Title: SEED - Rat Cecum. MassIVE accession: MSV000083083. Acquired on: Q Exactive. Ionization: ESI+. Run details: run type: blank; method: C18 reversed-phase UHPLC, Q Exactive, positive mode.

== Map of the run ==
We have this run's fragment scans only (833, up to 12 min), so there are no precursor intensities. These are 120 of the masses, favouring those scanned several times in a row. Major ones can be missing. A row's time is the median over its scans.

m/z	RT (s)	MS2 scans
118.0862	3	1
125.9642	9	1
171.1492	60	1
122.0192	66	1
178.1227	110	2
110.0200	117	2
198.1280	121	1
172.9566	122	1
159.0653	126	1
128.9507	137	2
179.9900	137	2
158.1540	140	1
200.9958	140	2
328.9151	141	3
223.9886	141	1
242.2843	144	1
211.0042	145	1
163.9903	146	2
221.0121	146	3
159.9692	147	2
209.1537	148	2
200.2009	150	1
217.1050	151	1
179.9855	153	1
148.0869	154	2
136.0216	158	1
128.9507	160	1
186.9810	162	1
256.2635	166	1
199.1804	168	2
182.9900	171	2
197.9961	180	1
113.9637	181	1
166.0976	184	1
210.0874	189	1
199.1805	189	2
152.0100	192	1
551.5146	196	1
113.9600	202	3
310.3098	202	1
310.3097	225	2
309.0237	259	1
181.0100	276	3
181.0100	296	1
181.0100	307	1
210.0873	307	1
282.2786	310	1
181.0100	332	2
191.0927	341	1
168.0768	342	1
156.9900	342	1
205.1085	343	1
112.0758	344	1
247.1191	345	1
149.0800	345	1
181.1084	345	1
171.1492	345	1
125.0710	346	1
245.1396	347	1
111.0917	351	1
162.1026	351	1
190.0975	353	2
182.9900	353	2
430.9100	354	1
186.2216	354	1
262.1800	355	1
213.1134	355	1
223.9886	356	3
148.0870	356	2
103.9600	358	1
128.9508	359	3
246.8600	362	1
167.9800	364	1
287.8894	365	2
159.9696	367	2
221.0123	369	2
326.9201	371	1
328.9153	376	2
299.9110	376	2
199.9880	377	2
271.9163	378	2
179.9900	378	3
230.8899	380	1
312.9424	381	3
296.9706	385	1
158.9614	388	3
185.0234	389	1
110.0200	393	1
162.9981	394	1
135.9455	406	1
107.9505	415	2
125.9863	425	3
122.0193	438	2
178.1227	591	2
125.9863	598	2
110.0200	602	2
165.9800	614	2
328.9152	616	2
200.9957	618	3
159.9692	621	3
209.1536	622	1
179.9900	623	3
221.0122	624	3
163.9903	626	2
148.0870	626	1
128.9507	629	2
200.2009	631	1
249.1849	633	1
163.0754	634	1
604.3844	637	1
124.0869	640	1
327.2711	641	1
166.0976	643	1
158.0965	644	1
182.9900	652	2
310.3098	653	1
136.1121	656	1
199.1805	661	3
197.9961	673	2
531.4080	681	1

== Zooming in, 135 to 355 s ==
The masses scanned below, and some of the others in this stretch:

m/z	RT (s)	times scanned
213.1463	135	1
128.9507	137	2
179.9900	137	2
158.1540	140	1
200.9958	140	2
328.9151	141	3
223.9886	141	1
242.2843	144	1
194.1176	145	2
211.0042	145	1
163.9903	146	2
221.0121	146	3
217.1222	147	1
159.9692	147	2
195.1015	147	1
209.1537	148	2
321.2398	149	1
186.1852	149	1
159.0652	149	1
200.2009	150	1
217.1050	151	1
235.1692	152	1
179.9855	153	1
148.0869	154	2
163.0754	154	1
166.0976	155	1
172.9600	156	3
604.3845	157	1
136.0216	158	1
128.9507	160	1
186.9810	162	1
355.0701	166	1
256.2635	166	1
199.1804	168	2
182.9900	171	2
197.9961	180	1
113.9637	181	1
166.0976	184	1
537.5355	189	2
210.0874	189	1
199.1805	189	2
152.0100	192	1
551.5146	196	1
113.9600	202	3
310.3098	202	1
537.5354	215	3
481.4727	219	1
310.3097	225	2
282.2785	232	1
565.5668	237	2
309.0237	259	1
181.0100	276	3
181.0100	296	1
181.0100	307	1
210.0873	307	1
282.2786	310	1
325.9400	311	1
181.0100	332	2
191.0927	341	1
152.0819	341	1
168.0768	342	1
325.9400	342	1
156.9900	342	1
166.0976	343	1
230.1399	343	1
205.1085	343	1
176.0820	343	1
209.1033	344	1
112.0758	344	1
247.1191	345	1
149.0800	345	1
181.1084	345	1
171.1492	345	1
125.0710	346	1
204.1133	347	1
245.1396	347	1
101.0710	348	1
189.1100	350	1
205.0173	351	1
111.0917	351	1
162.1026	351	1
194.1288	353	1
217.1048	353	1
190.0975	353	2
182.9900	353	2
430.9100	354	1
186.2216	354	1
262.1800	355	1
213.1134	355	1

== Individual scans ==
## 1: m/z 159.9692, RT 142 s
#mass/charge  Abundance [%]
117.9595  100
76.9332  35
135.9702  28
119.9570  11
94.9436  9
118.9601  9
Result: Likely inorganic or metal-containing ion. (p = 0.80)

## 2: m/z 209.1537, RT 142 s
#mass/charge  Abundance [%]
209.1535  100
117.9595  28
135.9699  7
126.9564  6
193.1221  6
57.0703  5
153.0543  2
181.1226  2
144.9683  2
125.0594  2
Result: The ion is C13H21O2+. A better scan would help confirm this.

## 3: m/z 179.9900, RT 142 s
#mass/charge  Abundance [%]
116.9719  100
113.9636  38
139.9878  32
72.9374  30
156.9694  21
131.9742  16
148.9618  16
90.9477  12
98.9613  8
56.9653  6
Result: Likely inorganic or metal-containing ion. (p = 0.80)

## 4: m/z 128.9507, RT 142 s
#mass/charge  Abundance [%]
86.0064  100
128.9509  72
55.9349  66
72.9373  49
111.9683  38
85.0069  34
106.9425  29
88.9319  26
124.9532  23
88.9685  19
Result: Likely inorganic or metal-containing ion. (p = 0.80)

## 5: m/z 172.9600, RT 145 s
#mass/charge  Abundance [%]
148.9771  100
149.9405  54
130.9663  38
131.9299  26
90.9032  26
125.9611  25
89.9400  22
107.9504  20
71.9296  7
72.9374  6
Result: Likely inorganic or metal-containing ion. (p = 0.80)

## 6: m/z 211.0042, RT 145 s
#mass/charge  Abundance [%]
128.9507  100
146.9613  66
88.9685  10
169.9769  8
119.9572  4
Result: Likely inorganic or metal-containing ion. (p = 0.80)

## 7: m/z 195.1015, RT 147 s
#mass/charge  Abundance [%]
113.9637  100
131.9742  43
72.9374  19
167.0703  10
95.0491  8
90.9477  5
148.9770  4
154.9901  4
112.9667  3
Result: Tentative composition C11H15O3+. Much of the strong signal is not assigned to this ion.

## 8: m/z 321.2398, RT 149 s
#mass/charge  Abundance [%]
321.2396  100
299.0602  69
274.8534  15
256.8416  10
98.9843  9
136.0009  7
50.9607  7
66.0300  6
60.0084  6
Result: Likely siloxane background ion. (p = 0.95)

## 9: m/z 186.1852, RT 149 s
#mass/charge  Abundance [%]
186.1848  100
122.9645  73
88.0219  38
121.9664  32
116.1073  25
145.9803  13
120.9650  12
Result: Likely formula C11H23NO ([M+H]+, ion C11H24NO+). Much of the strong signal is not assigned to this ion.

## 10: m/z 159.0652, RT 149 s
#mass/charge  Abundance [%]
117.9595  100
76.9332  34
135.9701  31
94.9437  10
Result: Likely inorganic or metal-containing ion. (p = 0.80)

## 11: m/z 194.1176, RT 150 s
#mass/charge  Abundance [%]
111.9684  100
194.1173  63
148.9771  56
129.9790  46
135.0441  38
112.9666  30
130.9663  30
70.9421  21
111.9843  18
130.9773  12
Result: Likely formula C11H16NO2 ([M]+, ion C11H16NO2+). Much of the strong signal is not assigned to this ion.

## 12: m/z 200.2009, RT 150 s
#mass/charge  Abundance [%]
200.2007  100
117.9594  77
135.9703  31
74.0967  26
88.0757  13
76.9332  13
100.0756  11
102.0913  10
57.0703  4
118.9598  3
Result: Likely formula C12H25NO ([M+H]+, ion C12H26NO+).

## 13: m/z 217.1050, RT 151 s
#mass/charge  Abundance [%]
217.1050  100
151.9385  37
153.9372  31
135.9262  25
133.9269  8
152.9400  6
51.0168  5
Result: Likely inorganic or metal-containing ion. (p = 0.80)

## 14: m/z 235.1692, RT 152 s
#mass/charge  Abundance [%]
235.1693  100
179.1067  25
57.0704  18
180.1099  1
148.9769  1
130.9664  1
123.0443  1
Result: Tentatively 3,5-Ditert-butyl-4-hydroxybenzaldehyde, CC(C)(C)c1cc(C=O)cc(C(C)(C)C)c1O or a related isomer (C15H22O2, [M+H]+). (p = 0.59).
Ranked candidates for C15H22O2 [M+H]+:
  3,5-Ditert-butyl-4-hydroxybenzaldehyde, CC(C)(C)c1cc(C=O)cc(C(C)(C)C)c1O, p=0.44
  3,5-Di-tert-butylsalicylaldehyde, CC(C)(C)c1cc(C=O)c(O)c(C(C)(C)C)c1, p=0.06
  none of these, p=0.50
Peaks:
  m/z 235.1693 precursor
  m/z 179.1067 C11H15O2+ (C4H8 lost)
  m/z 57.0704 C4H9+

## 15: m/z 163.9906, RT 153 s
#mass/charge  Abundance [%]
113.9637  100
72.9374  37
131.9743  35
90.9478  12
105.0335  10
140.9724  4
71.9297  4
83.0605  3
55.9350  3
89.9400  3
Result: Likely inorganic or metal-containing ion. (p = 0.80)

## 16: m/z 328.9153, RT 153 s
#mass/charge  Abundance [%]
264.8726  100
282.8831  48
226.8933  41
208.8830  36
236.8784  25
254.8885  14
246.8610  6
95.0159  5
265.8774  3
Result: Likely inorganic or metal-containing ion. (p = 0.80)

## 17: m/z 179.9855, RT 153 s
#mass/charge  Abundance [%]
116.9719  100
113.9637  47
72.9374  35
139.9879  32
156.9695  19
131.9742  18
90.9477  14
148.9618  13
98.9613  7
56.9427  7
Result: Reads as iron adduct ion (FeC5H6N3O+). (p = 0.97)

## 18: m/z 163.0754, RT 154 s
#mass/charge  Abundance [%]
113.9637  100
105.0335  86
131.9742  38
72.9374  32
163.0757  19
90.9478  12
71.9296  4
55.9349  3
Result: The ion is C10H11O2+. Much of the strong signal is not assigned to this ion.

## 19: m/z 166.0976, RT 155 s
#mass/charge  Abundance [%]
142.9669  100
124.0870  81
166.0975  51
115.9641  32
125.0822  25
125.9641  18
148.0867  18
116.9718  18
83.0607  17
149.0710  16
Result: Likely formula C8H11N3O ([M+H]+, ion C8H12N3O+).

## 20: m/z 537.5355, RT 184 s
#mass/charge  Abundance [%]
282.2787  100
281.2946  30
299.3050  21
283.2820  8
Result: Likely formula C34H68N2O2 ([M+H]+, ion C34H69N2O2+). (p = 1.00).
Ranked candidates for C34H68N2O2 [M+H]+:
  N-[2-(hexadecanoylamino)ethyl]hexadecanamide, CCCCCCCCCCCCCCCC(=O)NCCNC(=O)CCCCCCCCCCCCCCC, p=0.58
  none of these, p=0.42
Peaks:
  m/z 299.3050 C18H39N2O+
  m/z 282.2787 C18H36NO+
  m/z 281.2946 C18H37N2+

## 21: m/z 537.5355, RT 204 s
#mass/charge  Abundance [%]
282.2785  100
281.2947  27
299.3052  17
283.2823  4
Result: Likely formula C34H68N2O2 ([M+H]+, ion C34H69N2O2+). (p = 1.00). Likely class: Fatty Acyls.
Ranked candidates for C34H68N2O2 [M+H]+:
  N-[2-(hexadecanoylamino)ethyl]hexadecanamide, CCCCCCCCCCCCCCCC(=O)NCCNC(=O)CCCCCCCCCCCCCCC, p=0.58
  none of these, p=0.42
Peaks:
  m/z 299.3052 C18H39N2O+
  m/z 282.2785 C18H36NO+
  m/z 281.2947 C18H37N2+

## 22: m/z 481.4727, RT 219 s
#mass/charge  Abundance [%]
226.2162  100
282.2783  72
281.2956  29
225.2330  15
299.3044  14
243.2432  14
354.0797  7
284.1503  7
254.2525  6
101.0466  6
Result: Likely formula C30H60N2O2 ([M+H]+, ion C30H61N2O2+). (p = 0.95).
Ranked candidates for C30H60N2O2 [M+H]+:
  CCCCCCCCCCCCCCCC(=O)NCCNC(=O)CCCCCCCCCCC (in silico), p=0.18
  none of these, p=0.82
Peaks:
  m/z 299.3044 C18H39N2O+
  m/z 282.2783 C18H36NO+
  m/z 281.2956 C18H37N2+
  m/z 243.2432 C14H31N2O+
  m/z 226.2162 C14H28NO+
  m/z 225.2330 C14H29N2+

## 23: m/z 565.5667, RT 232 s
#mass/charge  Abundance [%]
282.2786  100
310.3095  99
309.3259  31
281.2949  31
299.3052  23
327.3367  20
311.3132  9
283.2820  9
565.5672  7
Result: Likely formula C36H72N2O2 ([M+H]+, ion C36H73N2O2+). (p = 0.99).
Ranked candidates for C36H72N2O2 [M+H]+:
  N-[2-(hexadecanoylamino)ethyl]octadecanamide, CCCCCCCCCCCCCCCCCC(=O)NCCNC(=O)CCCCCCCCCCCCCCC, p=0.56
  none of these, p=0.44
Peaks:
  m/z 565.5672 precursor
  m/z 327.3367 C20H43N2O+
  m/z 310.3095 C20H40NO+
  m/z 309.3259 C20H41N2+
  m/z 299.3052 C18H39N2O+
  m/z 282.2786 C18H36NO+
  m/z 281.2949 C18H37N2+

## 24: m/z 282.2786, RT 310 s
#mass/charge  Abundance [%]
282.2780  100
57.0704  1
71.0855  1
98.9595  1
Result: The ion is C18H36NO+. Possibly formed in the source. (p = 0.99).
Peaks:
  m/z 282.2780 precursor
  m/z 71.0855 C5H11+
  m/z 57.0704 C4H9+

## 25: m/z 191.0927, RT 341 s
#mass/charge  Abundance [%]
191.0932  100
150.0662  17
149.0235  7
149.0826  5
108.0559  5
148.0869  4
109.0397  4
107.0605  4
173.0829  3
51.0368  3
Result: The ion is C9H11N4O+. (p = 1.00).
Peaks:
  m/z 191.0932 precursor
  m/z 173.0829 C9H9N4+ (H2O lost)
  m/z 150.0662 C7H8N3O+ (C2H3N lost)
  m/z 149.0826 C7H9N4+ (C2H2O lost)
  m/z 148.0869 C8H10N3+ (HNCO lost)
  m/z 109.0397 C5H5N2O+ (C4H6N2 lost)
  m/z 108.0559 C5H6N3+ (C4H5NO lost)
  m/z 107.0605 C6H7N2+ (C3H4N2O lost)

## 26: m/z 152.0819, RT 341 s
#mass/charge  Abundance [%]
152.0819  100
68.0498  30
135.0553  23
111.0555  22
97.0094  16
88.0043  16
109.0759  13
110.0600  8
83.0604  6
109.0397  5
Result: Tentative composition C7H10N3O+. (p = 0.72).
Peaks:
  m/z 152.0819 precursor
  m/z 135.0553 C7H7N2O+ (NH3 lost)
  m/z 111.0555 C5H7N2O+ (C2H3N lost)
  m/z 110.0600 C6H8NO+ (CH2N2 lost)
  m/z 109.0759 C6H9N2+ (HNCO lost)
  m/z 109.0397 C5H5N2O+ (C2H5N lost)
  m/z 83.0604 C4H7N2+ (C3H3NO lost)
  m/z 68.0498 C4H6N+ (C3H4N2O lost)

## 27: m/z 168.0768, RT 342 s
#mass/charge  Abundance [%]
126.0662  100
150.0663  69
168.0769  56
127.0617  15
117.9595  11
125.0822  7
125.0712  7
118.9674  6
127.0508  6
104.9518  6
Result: Likely formula C7H9N3O2 ([M+H]+, ion C7H10N3O2+). (p = 0.93).
Peaks:
  m/z 168.0769 precursor
  m/z 150.0663 C7H8N3O+ (H2O lost)
  m/z 127.0508 C5H7N2O2+ (C2H3N lost)
  m/z 126.0662 C5H8N3O+ (C2H2O lost)
  m/z 125.0712 C6H9N2O+ (HNCO lost)

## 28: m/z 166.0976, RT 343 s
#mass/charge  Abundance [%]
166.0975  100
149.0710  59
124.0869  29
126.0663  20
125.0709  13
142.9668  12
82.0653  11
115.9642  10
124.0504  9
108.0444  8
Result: The ion is C8H12N3O+. (p = 0.93).
Peaks:
  m/z 166.0975 precursor
  m/z 149.0710 C8H9N2O+ (NH3 lost)
  m/z 126.0663 C5H8N3O+ (C3H4 lost)
  m/z 125.0709 C6H9N2O+ (C2H3N lost)
  m/z 124.0869 C6H10N3+ (C2H2O lost)
  m/z 124.0504 C5H6N3O+ (C3H6 lost)
  m/z 108.0444 C6H6NO+ (C2H6N2 lost)
  m/z 82.0653 C5H8N+ (C3H4N2O lost)

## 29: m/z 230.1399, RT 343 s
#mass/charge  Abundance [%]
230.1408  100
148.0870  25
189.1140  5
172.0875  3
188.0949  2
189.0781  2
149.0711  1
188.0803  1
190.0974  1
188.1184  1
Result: Likely formula C12H15N5 ([M+H]+, ion C12H16N5+). (p = 0.92).
Ranked candidates for C12H15N5 [M+H]+:
  Cc1cc(Nc2cc(C)nc(C)n2)nc(C)n1, p=0.32
  none of these, p=0.68
Peaks:
  m/z 230.1408 precursor
  m/z 189.1140 C10H13N4+ (C2H3N lost)
  m/z 188.1184 C11H14N3+ (CH2N2 lost)
  m/z 172.0875 C10H10N3+ (C2H6N2 lost)
  m/z 148.0870 C8H10N3+ (C4H6N2 lost)

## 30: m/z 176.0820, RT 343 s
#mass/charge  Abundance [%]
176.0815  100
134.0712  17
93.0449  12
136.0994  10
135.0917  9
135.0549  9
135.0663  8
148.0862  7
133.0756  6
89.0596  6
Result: The ion is C9H10N3O+. (p = 0.99).
Peaks:
  m/z 176.0815 precursor
  m/z 148.0862 C8H10N3+ (CO lost)
  m/z 135.0549 C7H7N2O+ (C2H3N lost)
  m/z 134.0712 C7H8N3+ (C2H2O lost)
  m/z 133.0756 C8H9N2+ (HNCO lost)
  m/z 93.0449 C5H5N2+ (C4H5NO lost)

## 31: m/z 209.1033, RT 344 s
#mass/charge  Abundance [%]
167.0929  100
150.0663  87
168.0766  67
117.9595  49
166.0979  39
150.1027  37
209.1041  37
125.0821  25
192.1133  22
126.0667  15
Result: The ion is C9H13N4O2+. (p = 0.99).
Peaks:
  m/z 209.1041 precursor
  m/z 168.0766 C7H10N3O2+ (C2H3N lost)
  m/z 167.0929 C7H11N4O+ (C2H2O lost)
  m/z 166.0979 C8H12N3O+ (HNCO lost)
  m/z 150.1027 C8H12N3+ (CHNO2 lost)
  m/z 150.0663 C7H8N3O+ (C2H5NO lost)
  m/z 126.0667 C5H8N3O+ (C4H5NO lost)
  m/z 125.0821 C5H9N4+ (C4H4O2 lost)

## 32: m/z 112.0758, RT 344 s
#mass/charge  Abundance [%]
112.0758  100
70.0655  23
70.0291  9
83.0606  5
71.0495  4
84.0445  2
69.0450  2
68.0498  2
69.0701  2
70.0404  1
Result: Likely formula C6H9NO ([M+H]+, ion C6H10NO+). (p = 0.96).
Ranked candidates for C6H9NO [M+H]+:
  N-Vinyl-2-pyrrolidone, C=CN1CCCC1=O, p=0.08
  2-methyl-3,5-dihydro-2H-pyridin-4-one, CC1CC(=O)CC=N1, p=0.05
  Cc1nc(C)c(C)o1, p=0.04
  4-[(E)-prop-1-enyl]azetidin-2-one, CC=CC1CC(=O)N1, p=0.03
  none of these, p=0.80
Peaks:
  m/z 112.0758 precursor
  m/z 84.0445 C4H6NO+ (C2H4 lost)
  m/z 71.0495 C4H7O+ (C2H3N lost)
  m/z 70.0655 C4H8N+ (C2H2O lost)
  m/z 70.0291 C3H4NO+ (C3H6 lost)
  m/z 69.0701 C5H9+ (HNCO lost)
  m/z 68.0498 C4H6N+ (C2H4O lost)

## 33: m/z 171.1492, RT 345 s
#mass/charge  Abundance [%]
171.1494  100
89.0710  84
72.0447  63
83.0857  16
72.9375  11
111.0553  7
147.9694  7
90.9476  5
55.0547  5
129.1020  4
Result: Likely formula C9H18N2O ([M+H]+, ion C9H19N2O+). (p = 0.98).
Ranked candidates for C9H18N2O [M+H]+:
  3-Cyclohexyl-1,1-dimethylurea, CN(C)C(=O)NC1CCCCC1, p=0.46
  none of these, p=0.54
Peaks:
  m/z 171.1494 precursor
  m/z 129.1020 C6H13N2O+ (C3H6 lost)
  m/z 89.0710 C3H9N2O+ (C6H10 lost)
  m/z 83.0857 C6H11+ (C3H8N2O lost)
  m/z 72.0447 C3H6NO+ (C6H13N lost)
  m/z 55.0547 C4H7+

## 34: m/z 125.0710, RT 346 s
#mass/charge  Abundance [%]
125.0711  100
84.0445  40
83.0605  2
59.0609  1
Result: The ion is C6H9N2O+. (p = 1.00).
Peaks:
  m/z 125.0711 precursor
  m/z 84.0445 C4H6NO+ (C2H3N lost)
  m/z 83.0605 C4H7N2+ (C2H2O lost)

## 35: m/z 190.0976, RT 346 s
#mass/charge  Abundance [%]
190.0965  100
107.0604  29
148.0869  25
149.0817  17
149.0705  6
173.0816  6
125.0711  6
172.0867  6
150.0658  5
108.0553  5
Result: The ion is C10H12N3O+. (p = 1.00).
Peaks:
  m/z 190.0965 precursor
  m/z 172.0867 C10H10N3+ (H2O lost)
  m/z 150.0658 C7H8N3O+ (C3H4 lost)
  m/z 149.0705 C8H9N2O+ (C2H3N lost)
  m/z 148.0869 C8H10N3+ (C2H2O lost)
  m/z 125.0711 C6H9N2O+ (C4H3N lost)
  m/z 108.0553 C5H6N3+ (C5H6O lost)
  m/z 107.0604 C6H7N2+ (C4H5NO lost)

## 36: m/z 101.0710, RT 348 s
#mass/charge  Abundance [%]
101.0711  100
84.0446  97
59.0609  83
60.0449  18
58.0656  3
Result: Likely formula C4H8N2O ([M+H]+, ion C4H9N2O+). (p = 0.91).
Peaks:
  m/z 101.0711 precursor
  m/z 84.0446 C4H6NO+ (NH3 lost)
  m/z 60.0449 C2H6NO+ (C2H3N lost)
  m/z 59.0609 C2H7N2+ (C2H2O lost)

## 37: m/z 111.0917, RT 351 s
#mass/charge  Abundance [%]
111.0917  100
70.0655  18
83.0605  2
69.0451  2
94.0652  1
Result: The ion is C6H11N2+. (p = 1.00).
Peaks:
  m/z 111.0917 precursor
  m/z 94.0652 C6H8N+ (NH3 lost)
  m/z 83.0605 C4H7N2+ (C2H4 lost)
  m/z 70.0655 C4H8N+ (C2H3N lost)
  m/z 69.0451 C3H5N2+ (C3H6 lost)

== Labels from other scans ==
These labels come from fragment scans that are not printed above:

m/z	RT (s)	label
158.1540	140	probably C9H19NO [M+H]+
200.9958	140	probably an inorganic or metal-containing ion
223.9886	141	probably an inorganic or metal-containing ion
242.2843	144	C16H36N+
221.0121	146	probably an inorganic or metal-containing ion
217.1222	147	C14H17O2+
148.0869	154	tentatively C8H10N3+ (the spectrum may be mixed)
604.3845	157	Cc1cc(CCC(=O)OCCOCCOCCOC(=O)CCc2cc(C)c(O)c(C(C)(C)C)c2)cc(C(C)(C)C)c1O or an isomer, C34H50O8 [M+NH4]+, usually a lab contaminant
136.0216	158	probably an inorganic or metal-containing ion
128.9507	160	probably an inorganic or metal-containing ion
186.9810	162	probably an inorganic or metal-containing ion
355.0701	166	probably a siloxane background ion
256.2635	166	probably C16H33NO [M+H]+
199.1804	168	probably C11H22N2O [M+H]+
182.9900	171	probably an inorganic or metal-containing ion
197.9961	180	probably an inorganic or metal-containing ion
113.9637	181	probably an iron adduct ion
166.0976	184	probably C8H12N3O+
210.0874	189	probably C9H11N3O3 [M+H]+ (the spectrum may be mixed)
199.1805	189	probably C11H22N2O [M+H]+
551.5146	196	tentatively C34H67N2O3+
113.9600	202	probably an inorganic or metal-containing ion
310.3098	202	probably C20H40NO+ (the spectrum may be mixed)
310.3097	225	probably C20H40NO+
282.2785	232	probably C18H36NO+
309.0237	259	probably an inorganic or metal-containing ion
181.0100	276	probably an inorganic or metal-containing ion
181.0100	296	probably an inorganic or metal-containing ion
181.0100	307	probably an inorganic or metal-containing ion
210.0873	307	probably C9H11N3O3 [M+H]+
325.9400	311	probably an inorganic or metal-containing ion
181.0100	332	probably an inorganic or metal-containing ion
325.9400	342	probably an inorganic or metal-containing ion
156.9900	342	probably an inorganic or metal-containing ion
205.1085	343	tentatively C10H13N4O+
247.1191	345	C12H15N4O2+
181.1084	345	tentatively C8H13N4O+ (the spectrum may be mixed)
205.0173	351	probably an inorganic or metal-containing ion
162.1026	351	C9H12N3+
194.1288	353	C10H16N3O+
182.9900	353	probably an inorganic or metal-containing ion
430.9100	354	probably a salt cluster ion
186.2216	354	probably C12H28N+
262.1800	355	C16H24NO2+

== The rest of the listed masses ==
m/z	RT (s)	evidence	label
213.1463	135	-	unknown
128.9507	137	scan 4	probably an inorganic or metal-containing ion
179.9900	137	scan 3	probably an inorganic or metal-containing ion
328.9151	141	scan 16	probably an inorganic or metal-containing ion
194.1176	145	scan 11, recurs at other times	probably C11H16NO2 [M]+ (the spectrum may be mixed) (perhaps background, or a peak's tail)
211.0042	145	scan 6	probably an inorganic or metal-containing ion
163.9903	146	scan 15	probably an inorganic or metal-containing ion
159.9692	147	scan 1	probably an inorganic or metal-containing ion
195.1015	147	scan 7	tentatively C11H15O3+ (the spectrum may be mixed)
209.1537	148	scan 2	probably C13H21O2+
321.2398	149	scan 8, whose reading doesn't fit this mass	unknown
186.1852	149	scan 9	probably C11H23NO [M+H]+ (the spectrum may be mixed)
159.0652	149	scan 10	probably an inorganic or metal-containing ion
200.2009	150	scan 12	probably C12H25NO [M+H]+
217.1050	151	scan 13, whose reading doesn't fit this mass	unknown
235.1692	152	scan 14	tentatively 3,5-Ditert-butyl-4-hydroxybenzaldehyde or an isomer, C15H22O2 [M+H]+, usually a lab contaminant
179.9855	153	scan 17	probably an iron adduct ion
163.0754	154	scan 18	probably C10H11O2+ (the spectrum may be mixed)
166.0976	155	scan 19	probably C8H11N3O [M+H]+
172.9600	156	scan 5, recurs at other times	probably an inorganic or metal-containing ion (perhaps background, or a peak's tail)
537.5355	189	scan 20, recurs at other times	probably C34H68N2O2 [M+H]+ (perhaps background, or a peak's tail)
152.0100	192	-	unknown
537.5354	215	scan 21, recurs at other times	probably C34H68N2O2 [M+H]+ (perhaps background, or a peak's tail)
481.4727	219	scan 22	probably C30H60N2O2 [M+H]+
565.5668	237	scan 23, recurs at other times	probably C36H72N2O2 [M+H]+ (perhaps background, or a peak's tail)
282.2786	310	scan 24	C18H36NO+
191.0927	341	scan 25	C9H11N4O+
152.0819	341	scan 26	tentatively C7H10N3O+
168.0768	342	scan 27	probably C7H9N3O2 [M+H]+
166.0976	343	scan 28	C8H12N3O+
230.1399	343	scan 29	probably C12H15N5 [M+H]+
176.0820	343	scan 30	C9H10N3O+
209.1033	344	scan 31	C9H13N4O2+
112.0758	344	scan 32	probably C6H9NO [M+H]+
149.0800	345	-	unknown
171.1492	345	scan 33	probably C9H18N2O [M+H]+
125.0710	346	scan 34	C6H9N2O+
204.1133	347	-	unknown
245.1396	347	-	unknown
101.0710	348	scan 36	probably C4H8N2O [M+H]+
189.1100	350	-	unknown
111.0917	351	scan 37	C6H11N2+
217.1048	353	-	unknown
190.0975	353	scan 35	C10H12N3O+
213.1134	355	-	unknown